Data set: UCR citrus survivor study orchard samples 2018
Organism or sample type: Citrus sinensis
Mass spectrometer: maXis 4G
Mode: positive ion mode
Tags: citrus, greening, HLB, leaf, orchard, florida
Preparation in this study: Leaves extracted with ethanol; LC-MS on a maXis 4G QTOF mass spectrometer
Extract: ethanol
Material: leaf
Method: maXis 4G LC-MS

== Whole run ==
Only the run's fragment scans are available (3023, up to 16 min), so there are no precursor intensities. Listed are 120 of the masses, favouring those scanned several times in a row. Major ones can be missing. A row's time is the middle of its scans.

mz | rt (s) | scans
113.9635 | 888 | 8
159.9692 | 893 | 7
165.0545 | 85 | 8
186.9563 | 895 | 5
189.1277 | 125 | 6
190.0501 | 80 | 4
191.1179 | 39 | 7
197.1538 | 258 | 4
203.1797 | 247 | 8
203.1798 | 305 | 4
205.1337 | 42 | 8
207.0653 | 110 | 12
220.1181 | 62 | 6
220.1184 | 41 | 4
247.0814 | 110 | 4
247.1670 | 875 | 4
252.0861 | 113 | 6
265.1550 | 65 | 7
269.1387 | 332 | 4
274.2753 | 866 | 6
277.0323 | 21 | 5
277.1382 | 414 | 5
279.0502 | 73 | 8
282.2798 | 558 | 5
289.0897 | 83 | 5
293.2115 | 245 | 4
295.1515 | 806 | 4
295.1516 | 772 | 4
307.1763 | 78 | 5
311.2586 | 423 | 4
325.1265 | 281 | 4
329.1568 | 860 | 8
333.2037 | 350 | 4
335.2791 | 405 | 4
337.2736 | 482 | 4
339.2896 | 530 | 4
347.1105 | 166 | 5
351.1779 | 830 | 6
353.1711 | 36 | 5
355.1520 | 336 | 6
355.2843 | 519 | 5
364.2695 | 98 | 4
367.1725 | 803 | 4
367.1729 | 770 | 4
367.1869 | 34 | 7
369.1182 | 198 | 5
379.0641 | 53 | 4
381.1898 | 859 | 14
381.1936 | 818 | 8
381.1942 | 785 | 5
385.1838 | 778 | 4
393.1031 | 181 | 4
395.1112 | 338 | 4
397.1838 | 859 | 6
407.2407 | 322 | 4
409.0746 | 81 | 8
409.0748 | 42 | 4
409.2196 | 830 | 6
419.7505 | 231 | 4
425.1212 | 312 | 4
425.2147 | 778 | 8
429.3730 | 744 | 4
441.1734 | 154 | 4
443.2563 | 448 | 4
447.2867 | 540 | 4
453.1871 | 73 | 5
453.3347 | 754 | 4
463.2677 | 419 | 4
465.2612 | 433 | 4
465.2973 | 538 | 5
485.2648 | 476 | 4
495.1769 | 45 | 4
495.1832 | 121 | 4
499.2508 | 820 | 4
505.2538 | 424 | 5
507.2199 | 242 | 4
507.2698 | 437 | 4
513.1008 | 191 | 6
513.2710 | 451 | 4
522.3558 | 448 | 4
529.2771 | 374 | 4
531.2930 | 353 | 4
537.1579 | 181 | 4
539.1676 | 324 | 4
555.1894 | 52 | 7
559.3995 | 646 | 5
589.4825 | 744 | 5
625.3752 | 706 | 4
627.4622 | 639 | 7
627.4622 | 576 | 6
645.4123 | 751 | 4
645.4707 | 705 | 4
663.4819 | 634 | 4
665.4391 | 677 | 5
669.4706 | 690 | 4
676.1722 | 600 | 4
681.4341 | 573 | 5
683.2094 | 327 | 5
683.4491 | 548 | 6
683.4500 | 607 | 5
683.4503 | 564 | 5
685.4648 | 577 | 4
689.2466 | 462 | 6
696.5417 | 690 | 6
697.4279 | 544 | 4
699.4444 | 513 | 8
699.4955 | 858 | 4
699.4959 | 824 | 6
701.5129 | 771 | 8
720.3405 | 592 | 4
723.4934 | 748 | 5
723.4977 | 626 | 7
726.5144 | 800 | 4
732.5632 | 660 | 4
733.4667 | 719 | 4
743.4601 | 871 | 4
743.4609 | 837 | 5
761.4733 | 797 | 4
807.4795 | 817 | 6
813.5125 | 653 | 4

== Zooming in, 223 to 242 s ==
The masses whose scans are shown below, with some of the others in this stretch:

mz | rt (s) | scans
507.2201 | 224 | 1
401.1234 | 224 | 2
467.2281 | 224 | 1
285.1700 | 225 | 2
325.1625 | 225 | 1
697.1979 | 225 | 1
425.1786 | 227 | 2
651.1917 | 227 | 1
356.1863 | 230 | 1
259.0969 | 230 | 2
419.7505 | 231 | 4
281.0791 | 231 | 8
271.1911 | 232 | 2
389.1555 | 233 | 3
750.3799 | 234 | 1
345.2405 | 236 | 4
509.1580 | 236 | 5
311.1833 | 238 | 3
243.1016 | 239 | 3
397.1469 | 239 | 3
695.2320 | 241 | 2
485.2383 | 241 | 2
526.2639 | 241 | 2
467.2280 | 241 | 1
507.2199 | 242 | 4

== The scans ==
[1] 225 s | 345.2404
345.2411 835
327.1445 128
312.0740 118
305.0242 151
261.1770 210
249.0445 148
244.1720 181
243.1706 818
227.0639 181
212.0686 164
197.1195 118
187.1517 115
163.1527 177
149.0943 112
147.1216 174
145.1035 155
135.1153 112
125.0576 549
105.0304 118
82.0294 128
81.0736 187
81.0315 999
Tentative composition C20H34NaO3+.

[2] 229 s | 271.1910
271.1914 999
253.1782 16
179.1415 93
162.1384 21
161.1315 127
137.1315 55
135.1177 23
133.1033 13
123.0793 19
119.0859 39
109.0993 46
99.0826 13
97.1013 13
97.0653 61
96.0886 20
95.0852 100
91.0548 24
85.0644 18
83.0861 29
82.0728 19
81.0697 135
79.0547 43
Ion formula C15H27O4+; adduct and structure open. This scan alone may not settle the call.
Assigned peaks: 79.0547 = C6H7+ (loss of C9H20O4); 81.0697 = C6H9+ (loss of C9H18O4); 83.0861 = C6H11+ (loss of C9H16O4); 85.0644 = C5H9O+ (loss of C10H18O3); 91.0548 = C7H7+; 95.0852 = C7H11+ (loss of C8H16O4); 97.0653 = C6H9O+ (loss of C9H18O3); 97.1013 = C7H13+ (loss of C8H14O4); 119.0859 = C9H11+; 135.1177 = C10H15+ (loss of C5H12O4); 137.1315 = C10H17+ (loss of C5H10O4); 161.1315 = C12H17+; 271.1914 = C15H27O4+ (precursor)

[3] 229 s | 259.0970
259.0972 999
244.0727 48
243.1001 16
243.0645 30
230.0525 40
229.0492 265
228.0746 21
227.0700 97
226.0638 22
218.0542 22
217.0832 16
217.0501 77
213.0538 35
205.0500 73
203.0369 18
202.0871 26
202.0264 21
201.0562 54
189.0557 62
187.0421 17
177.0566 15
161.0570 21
C15H15O4+; most likely C15H14O4 as [M+H]+. No structure assigned. Likely class: Coumarins and derivatives.
Candidates for C15H14O4 [M+H]+, with the chance of each: Xanthoxyletin, COc1c2c(cc3oc(=O)ccc13)OC(C)(C)C=C2 0.24; 5-Methoxyseselin, COc1cc2c(c3oc(=O)ccc13)C=CC(C)(C)O2 0.07; something else 0.69
Assigned peaks: 205.0500 = C11H9O4+ (loss of C4H6); 213.0538 = C13H9O3+ (loss of C2H6O); 217.0501 = C12H9O4+ (loss of C3H6); 227.0700 = C14H11O3+ (loss of CH4O); 229.0492 = C13H9O4+ (loss of C2H6); 243.0645 = C14H11O4+ (loss of CH4); 244.0727 = C14H12O4+•; 259.0972 = C15H15O4+ (precursor)

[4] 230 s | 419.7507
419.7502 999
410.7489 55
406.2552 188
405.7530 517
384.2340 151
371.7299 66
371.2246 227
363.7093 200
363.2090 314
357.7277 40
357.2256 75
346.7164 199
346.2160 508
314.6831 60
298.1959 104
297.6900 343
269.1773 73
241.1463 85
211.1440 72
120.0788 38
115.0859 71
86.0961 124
By mass alone: 115.0859 C5H11N2O+, 86.0961 C5H12N+. Often a marker: 86.0961 (leucine or isoleucine immonium); isomers are possible. No confident formula. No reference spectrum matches.

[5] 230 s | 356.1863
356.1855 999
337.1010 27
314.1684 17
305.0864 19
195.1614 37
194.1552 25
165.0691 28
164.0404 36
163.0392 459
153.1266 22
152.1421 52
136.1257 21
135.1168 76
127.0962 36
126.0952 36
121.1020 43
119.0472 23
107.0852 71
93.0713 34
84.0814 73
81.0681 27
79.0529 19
By mass alone: 135.1168 C10H15+, 107.0852 C8H11+, 84.0814 C5H10N+. Often a marker: 84.0814 (lysine or pipecolate immonium); isomers are possible. No confident formula. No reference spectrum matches.

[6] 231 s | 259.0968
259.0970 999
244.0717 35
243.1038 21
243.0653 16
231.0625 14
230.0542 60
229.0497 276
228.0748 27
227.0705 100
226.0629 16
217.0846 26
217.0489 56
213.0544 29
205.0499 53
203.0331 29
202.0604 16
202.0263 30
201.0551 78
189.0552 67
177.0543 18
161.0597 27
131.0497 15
Ion formula C15H15O4+; adduct and structure open. Likely class: Coumarins and derivatives.
Assigned peaks: 131.0497 = C9H7O+ (loss of C6H8O3); 161.0597 = C10H9O2+ (loss of C5H6O2); 177.0543 = C10H9O3+ (loss of C5H6O); 189.0552 = C11H9O3+ (loss of C4H6O); 201.0551 = C12H9O3+ (loss of C3H6O); 202.0263 = C11H6O4+•; 203.0331 = C11H7O4+ (loss of C4H8); 205.0499 = C11H9O4+ (loss of C4H6); 213.0544 = C13H9O3+ (loss of C2H6O); 217.0489 = C12H9O4+ (loss of C3H6); 227.0705 = C14H11O3+ (loss of CH4O); 229.0497 = C13H9O4+ (loss of C2H6); 243.0653 = C14H11O4+ (loss of CH4); 259.0970 = C15H15O4+ (precursor)

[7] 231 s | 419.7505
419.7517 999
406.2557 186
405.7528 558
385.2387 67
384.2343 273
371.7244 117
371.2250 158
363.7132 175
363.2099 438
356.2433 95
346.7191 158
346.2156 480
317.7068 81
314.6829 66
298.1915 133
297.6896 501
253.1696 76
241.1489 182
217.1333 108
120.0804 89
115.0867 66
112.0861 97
By mass alone: 120.0804 C8H10N+, 115.0867 C5H11N2O+. Often a marker: 120.0804 (phenylalanine immonium); isomers are possible. No confident formula. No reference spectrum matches.

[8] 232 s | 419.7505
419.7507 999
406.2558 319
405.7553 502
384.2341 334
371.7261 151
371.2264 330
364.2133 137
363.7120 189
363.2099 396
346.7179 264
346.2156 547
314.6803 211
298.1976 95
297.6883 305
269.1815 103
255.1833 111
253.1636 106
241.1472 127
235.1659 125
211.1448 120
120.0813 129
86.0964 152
By mass alone: 120.0813 C8H10N+, 86.0964 C5H12N+. Often a marker: 120.0813 (phenylalanine immonium), 86.0964 (leucine or isoleucine immonium); isomers are possible. No confident formula. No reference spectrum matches.

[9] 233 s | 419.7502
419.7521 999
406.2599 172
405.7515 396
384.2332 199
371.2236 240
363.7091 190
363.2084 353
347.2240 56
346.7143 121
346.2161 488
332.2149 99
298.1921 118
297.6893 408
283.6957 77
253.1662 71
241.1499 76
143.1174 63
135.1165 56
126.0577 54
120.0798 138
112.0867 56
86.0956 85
By mass alone: 135.1165 C10H15+, 112.0867 C5H10N3+. No confident formula. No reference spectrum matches.

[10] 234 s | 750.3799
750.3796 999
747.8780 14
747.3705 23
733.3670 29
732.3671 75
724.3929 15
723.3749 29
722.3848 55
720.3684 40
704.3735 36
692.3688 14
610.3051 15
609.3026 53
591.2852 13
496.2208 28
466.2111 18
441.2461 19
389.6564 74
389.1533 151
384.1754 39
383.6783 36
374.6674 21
Tentative composition C36H53N7NaO9+.
Assigned peaks: 704.3735 = C35H51N7NaO7+ (loss of CH2O2); 720.3684 = C35H51N7NaO8+ (loss of CH2O); 722.3848 = C35H53N7NaO8+ (loss of CO); 732.3671 = C36H51N7NaO8+ (loss of H2O); 750.3796 = C36H53N7NaO9+ (precursor)

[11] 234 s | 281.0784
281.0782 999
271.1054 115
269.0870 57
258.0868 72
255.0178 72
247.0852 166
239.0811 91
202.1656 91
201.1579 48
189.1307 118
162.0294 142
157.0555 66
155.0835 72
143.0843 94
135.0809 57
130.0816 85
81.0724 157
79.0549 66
Tentative composition C15H14NaO4+. This scan alone may not settle the call.

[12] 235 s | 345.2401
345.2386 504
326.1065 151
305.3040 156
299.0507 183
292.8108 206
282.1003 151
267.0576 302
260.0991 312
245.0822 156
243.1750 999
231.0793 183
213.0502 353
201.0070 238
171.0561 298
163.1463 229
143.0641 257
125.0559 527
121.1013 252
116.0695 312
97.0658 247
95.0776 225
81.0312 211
Tentative composition C20H34NaO3+. Some main peaks are unassigned, so the spectrum may be mixed.

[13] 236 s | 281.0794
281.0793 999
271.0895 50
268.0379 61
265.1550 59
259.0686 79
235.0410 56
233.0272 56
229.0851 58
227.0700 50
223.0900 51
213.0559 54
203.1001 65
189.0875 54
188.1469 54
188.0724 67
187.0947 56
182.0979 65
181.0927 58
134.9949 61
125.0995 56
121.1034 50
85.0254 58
Tentative composition C15H14NaO4+. This ion alone may not settle the call.

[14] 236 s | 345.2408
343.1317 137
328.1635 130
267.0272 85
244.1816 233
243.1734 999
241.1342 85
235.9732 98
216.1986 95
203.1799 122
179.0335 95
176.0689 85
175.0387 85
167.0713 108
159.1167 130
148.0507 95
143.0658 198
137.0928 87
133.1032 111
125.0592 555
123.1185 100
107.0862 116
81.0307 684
Tentative composition C20H34NaO3+. This scan alone may not settle the call.
Assigned peaks: 81.0307 = C3H6NaO+; 107.0862 = C8H11+; 125.0592 = C7H9O2+; 137.0928 = C7H14NaO+; 159.1167 = C12H15+; 203.1799 = C15H23+ (loss of C5H11NaO3); 243.1734 = C17H23O+; 244.1816 = C17H24O+•

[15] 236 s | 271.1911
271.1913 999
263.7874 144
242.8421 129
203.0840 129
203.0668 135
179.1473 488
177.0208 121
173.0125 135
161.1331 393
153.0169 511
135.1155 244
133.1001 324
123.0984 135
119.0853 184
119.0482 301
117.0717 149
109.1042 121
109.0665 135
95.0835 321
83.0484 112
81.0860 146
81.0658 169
Ion formula C15H27O4+; adduct and structure open. This scan alone may not settle the call.

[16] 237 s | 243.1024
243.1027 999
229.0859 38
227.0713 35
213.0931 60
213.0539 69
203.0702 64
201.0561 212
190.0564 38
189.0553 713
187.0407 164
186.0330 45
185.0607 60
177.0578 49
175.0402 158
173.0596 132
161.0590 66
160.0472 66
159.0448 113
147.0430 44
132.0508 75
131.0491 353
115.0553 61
Ion formula C15H15O3+; adduct and structure open. This scan alone may not settle the call.
Candidates, with the chance of each: Auraptenol, C=C(C)C(O)Cc1c(OC)ccc2ccc(=O)oc12 as [M+H-H2O]+ 0.11; Meranzin, COc1ccc2ccc(=O)oc2c1CC(O)C(C)(C)O as [M+H-2H2O]+ 0.06; 8-(2,3-dihydroxypentyl)-7-methoxychromen-2-one, CCC(O)C(O)Cc1c(OC)ccc2ccc(=O)oc12 as [M+H-2H2O]+ 0.03; Micromarin F, COc1ccc2ccc(=O)oc2c1CC=C(C)CO as [M+H-H2O]+ 0.03; something else 0.77
Assigned peaks: 131.0491 = C9H7O+ (loss of C6H8O2); 147.0430 = C9H7O2+ (loss of C6H8O); 159.0448 = C10H7O2+ (loss of C5H8O); 161.0590 = C10H9O2+ (loss of C5H6O); 173.0596 = C11H9O2+ (loss of C4H6O); 189.0553 = C11H9O3+ (loss of C4H6); 203.0702 = C12H11O3+ (loss of C3H4); 213.0539 = C13H9O3+ (loss of C2H6); 229.0859 = C14H13O3+ (loss of CH2); 243.1027 = C15H15O3+ (precursor)

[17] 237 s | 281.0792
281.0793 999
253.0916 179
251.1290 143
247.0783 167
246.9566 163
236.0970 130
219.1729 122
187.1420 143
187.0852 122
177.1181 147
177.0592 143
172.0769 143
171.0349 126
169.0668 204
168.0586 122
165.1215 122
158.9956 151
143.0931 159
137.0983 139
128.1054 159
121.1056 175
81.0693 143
Tentative composition C15H14NaO4+. This scan alone may not settle the call. Some main peaks are unassigned, so the spectrum may be mixed.

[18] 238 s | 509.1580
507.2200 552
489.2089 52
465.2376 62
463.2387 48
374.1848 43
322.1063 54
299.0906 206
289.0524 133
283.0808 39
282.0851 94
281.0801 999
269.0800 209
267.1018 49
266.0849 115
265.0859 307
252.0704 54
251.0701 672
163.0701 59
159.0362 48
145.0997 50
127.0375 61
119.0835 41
Likely metal adduct ion.

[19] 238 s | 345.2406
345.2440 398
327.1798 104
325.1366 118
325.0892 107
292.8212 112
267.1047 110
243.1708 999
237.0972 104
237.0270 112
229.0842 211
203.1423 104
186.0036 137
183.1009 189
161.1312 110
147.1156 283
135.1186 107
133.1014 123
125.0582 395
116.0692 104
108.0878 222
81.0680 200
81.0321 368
Tentative composition C20H34NaO3+.

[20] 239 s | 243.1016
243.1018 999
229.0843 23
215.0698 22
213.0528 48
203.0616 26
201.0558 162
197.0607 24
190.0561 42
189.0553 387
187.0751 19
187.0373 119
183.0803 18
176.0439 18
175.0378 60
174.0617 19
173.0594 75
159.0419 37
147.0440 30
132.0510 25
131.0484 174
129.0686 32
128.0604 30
Ion formula C15H15O3+; adduct and structure open. This scan alone may not settle the call.
Candidates, with the chance of each: Auraptenol, C=C(C)C(O)Cc1c(OC)ccc2ccc(=O)oc12 as [M+H-H2O]+ 0.11; Meranzin, COc1ccc2ccc(=O)oc2c1CC(O)C(C)(C)O as [M+H-2H2O]+ 0.06; 8-(2,3-dihydroxypentyl)-7-methoxychromen-2-one, CCC(O)C(O)Cc1c(OC)ccc2ccc(=O)oc12 as [M+H-2H2O]+ 0.03; Micromarin F, COc1ccc2ccc(=O)oc2c1CC=C(C)CO as [M+H-H2O]+ 0.03; something else 0.77
Assigned peaks: 131.0484 = C9H7O+ (loss of C6H8O2); 147.0440 = C9H7O2+ (loss of C6H8O); 173.0594 = C11H9O2+ (loss of C4H6O); 183.0803 = C13H11O+ (loss of C2H4O2); 187.0751 = C12H11O2+ (loss of C3H4O); 189.0553 = C11H9O3+ (loss of C4H6); 215.0698 = C13H11O3+ (loss of C2H4); 243.1018 = C15H15O3+ (precursor)

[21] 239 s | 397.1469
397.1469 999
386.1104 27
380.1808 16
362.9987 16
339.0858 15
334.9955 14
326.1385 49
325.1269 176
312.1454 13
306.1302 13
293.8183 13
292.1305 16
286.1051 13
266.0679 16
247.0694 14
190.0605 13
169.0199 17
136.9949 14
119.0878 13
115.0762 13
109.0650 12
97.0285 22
By mass alone: 109.0650 C7H9O+, 97.0285 C5H5O2+. No confident formula. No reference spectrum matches.

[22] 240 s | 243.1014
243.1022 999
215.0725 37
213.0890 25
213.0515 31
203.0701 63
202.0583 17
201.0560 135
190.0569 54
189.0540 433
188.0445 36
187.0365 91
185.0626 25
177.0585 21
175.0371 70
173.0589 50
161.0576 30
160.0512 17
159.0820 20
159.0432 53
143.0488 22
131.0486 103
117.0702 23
Ion formula C15H15O3+; adduct and structure open. This scan alone may not settle the call.
Candidates, with the chance of each: Auraptenol, C=C(C)C(O)Cc1c(OC)ccc2ccc(=O)oc12 as [M+H-H2O]+ 0.11; Meranzin, COc1ccc2ccc(=O)oc2c1CC(O)C(C)(C)O as [M+H-2H2O]+ 0.06; 8-(2,3-dihydroxypentyl)-7-methoxychromen-2-one, CCC(O)C(O)Cc1c(OC)ccc2ccc(=O)oc12 as [M+H-2H2O]+ 0.03; Micromarin F, COc1ccc2ccc(=O)oc2c1CC=C(C)CO as [M+H-H2O]+ 0.03; something else 0.77
Assigned peaks: 117.0702 = C9H9+ (loss of C6H6O3); 131.0486 = C9H7O+ (loss of C6H8O2); 143.0488 = C10H7O+ (loss of C5H8O2); 159.0432 = C10H7O2+ (loss of C5H8O); 173.0589 = C11H9O2+ (loss of C4H6O); 189.0540 = C11H9O3+ (loss of C4H6); 203.0701 = C12H11O3+ (loss of C3H4); 243.1022 = C15H15O3+ (precursor)

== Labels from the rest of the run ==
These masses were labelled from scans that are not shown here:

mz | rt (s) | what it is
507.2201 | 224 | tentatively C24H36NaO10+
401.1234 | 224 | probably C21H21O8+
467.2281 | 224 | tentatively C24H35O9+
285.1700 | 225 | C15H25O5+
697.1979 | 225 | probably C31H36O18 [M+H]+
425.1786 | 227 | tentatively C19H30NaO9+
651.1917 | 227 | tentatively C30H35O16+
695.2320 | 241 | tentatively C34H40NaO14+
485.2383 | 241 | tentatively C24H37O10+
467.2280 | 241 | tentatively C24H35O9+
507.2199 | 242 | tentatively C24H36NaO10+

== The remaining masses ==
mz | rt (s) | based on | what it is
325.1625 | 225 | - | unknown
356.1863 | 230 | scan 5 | unknown
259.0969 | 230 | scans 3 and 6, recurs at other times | probably C15H14O4 [M+H]+ (perhaps background, or a peak's tail)
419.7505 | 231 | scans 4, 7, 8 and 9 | unknown
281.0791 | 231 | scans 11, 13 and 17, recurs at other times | tentatively C15H14NaO4+ (perhaps background, or a peak's tail)
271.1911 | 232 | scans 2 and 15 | probably C15H27O4+
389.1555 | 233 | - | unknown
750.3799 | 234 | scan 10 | tentatively C36H53N7NaO9+
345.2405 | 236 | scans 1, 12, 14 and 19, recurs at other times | tentatively C20H34NaO3+ (perhaps background, or a peak's tail)
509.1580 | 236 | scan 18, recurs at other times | probably a metal adduct ion (perhaps background, or a peak's tail)
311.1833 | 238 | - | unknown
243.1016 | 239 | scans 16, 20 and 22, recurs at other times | probably C15H15O3+ (perhaps background, or a peak's tail)
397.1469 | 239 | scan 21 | unknown
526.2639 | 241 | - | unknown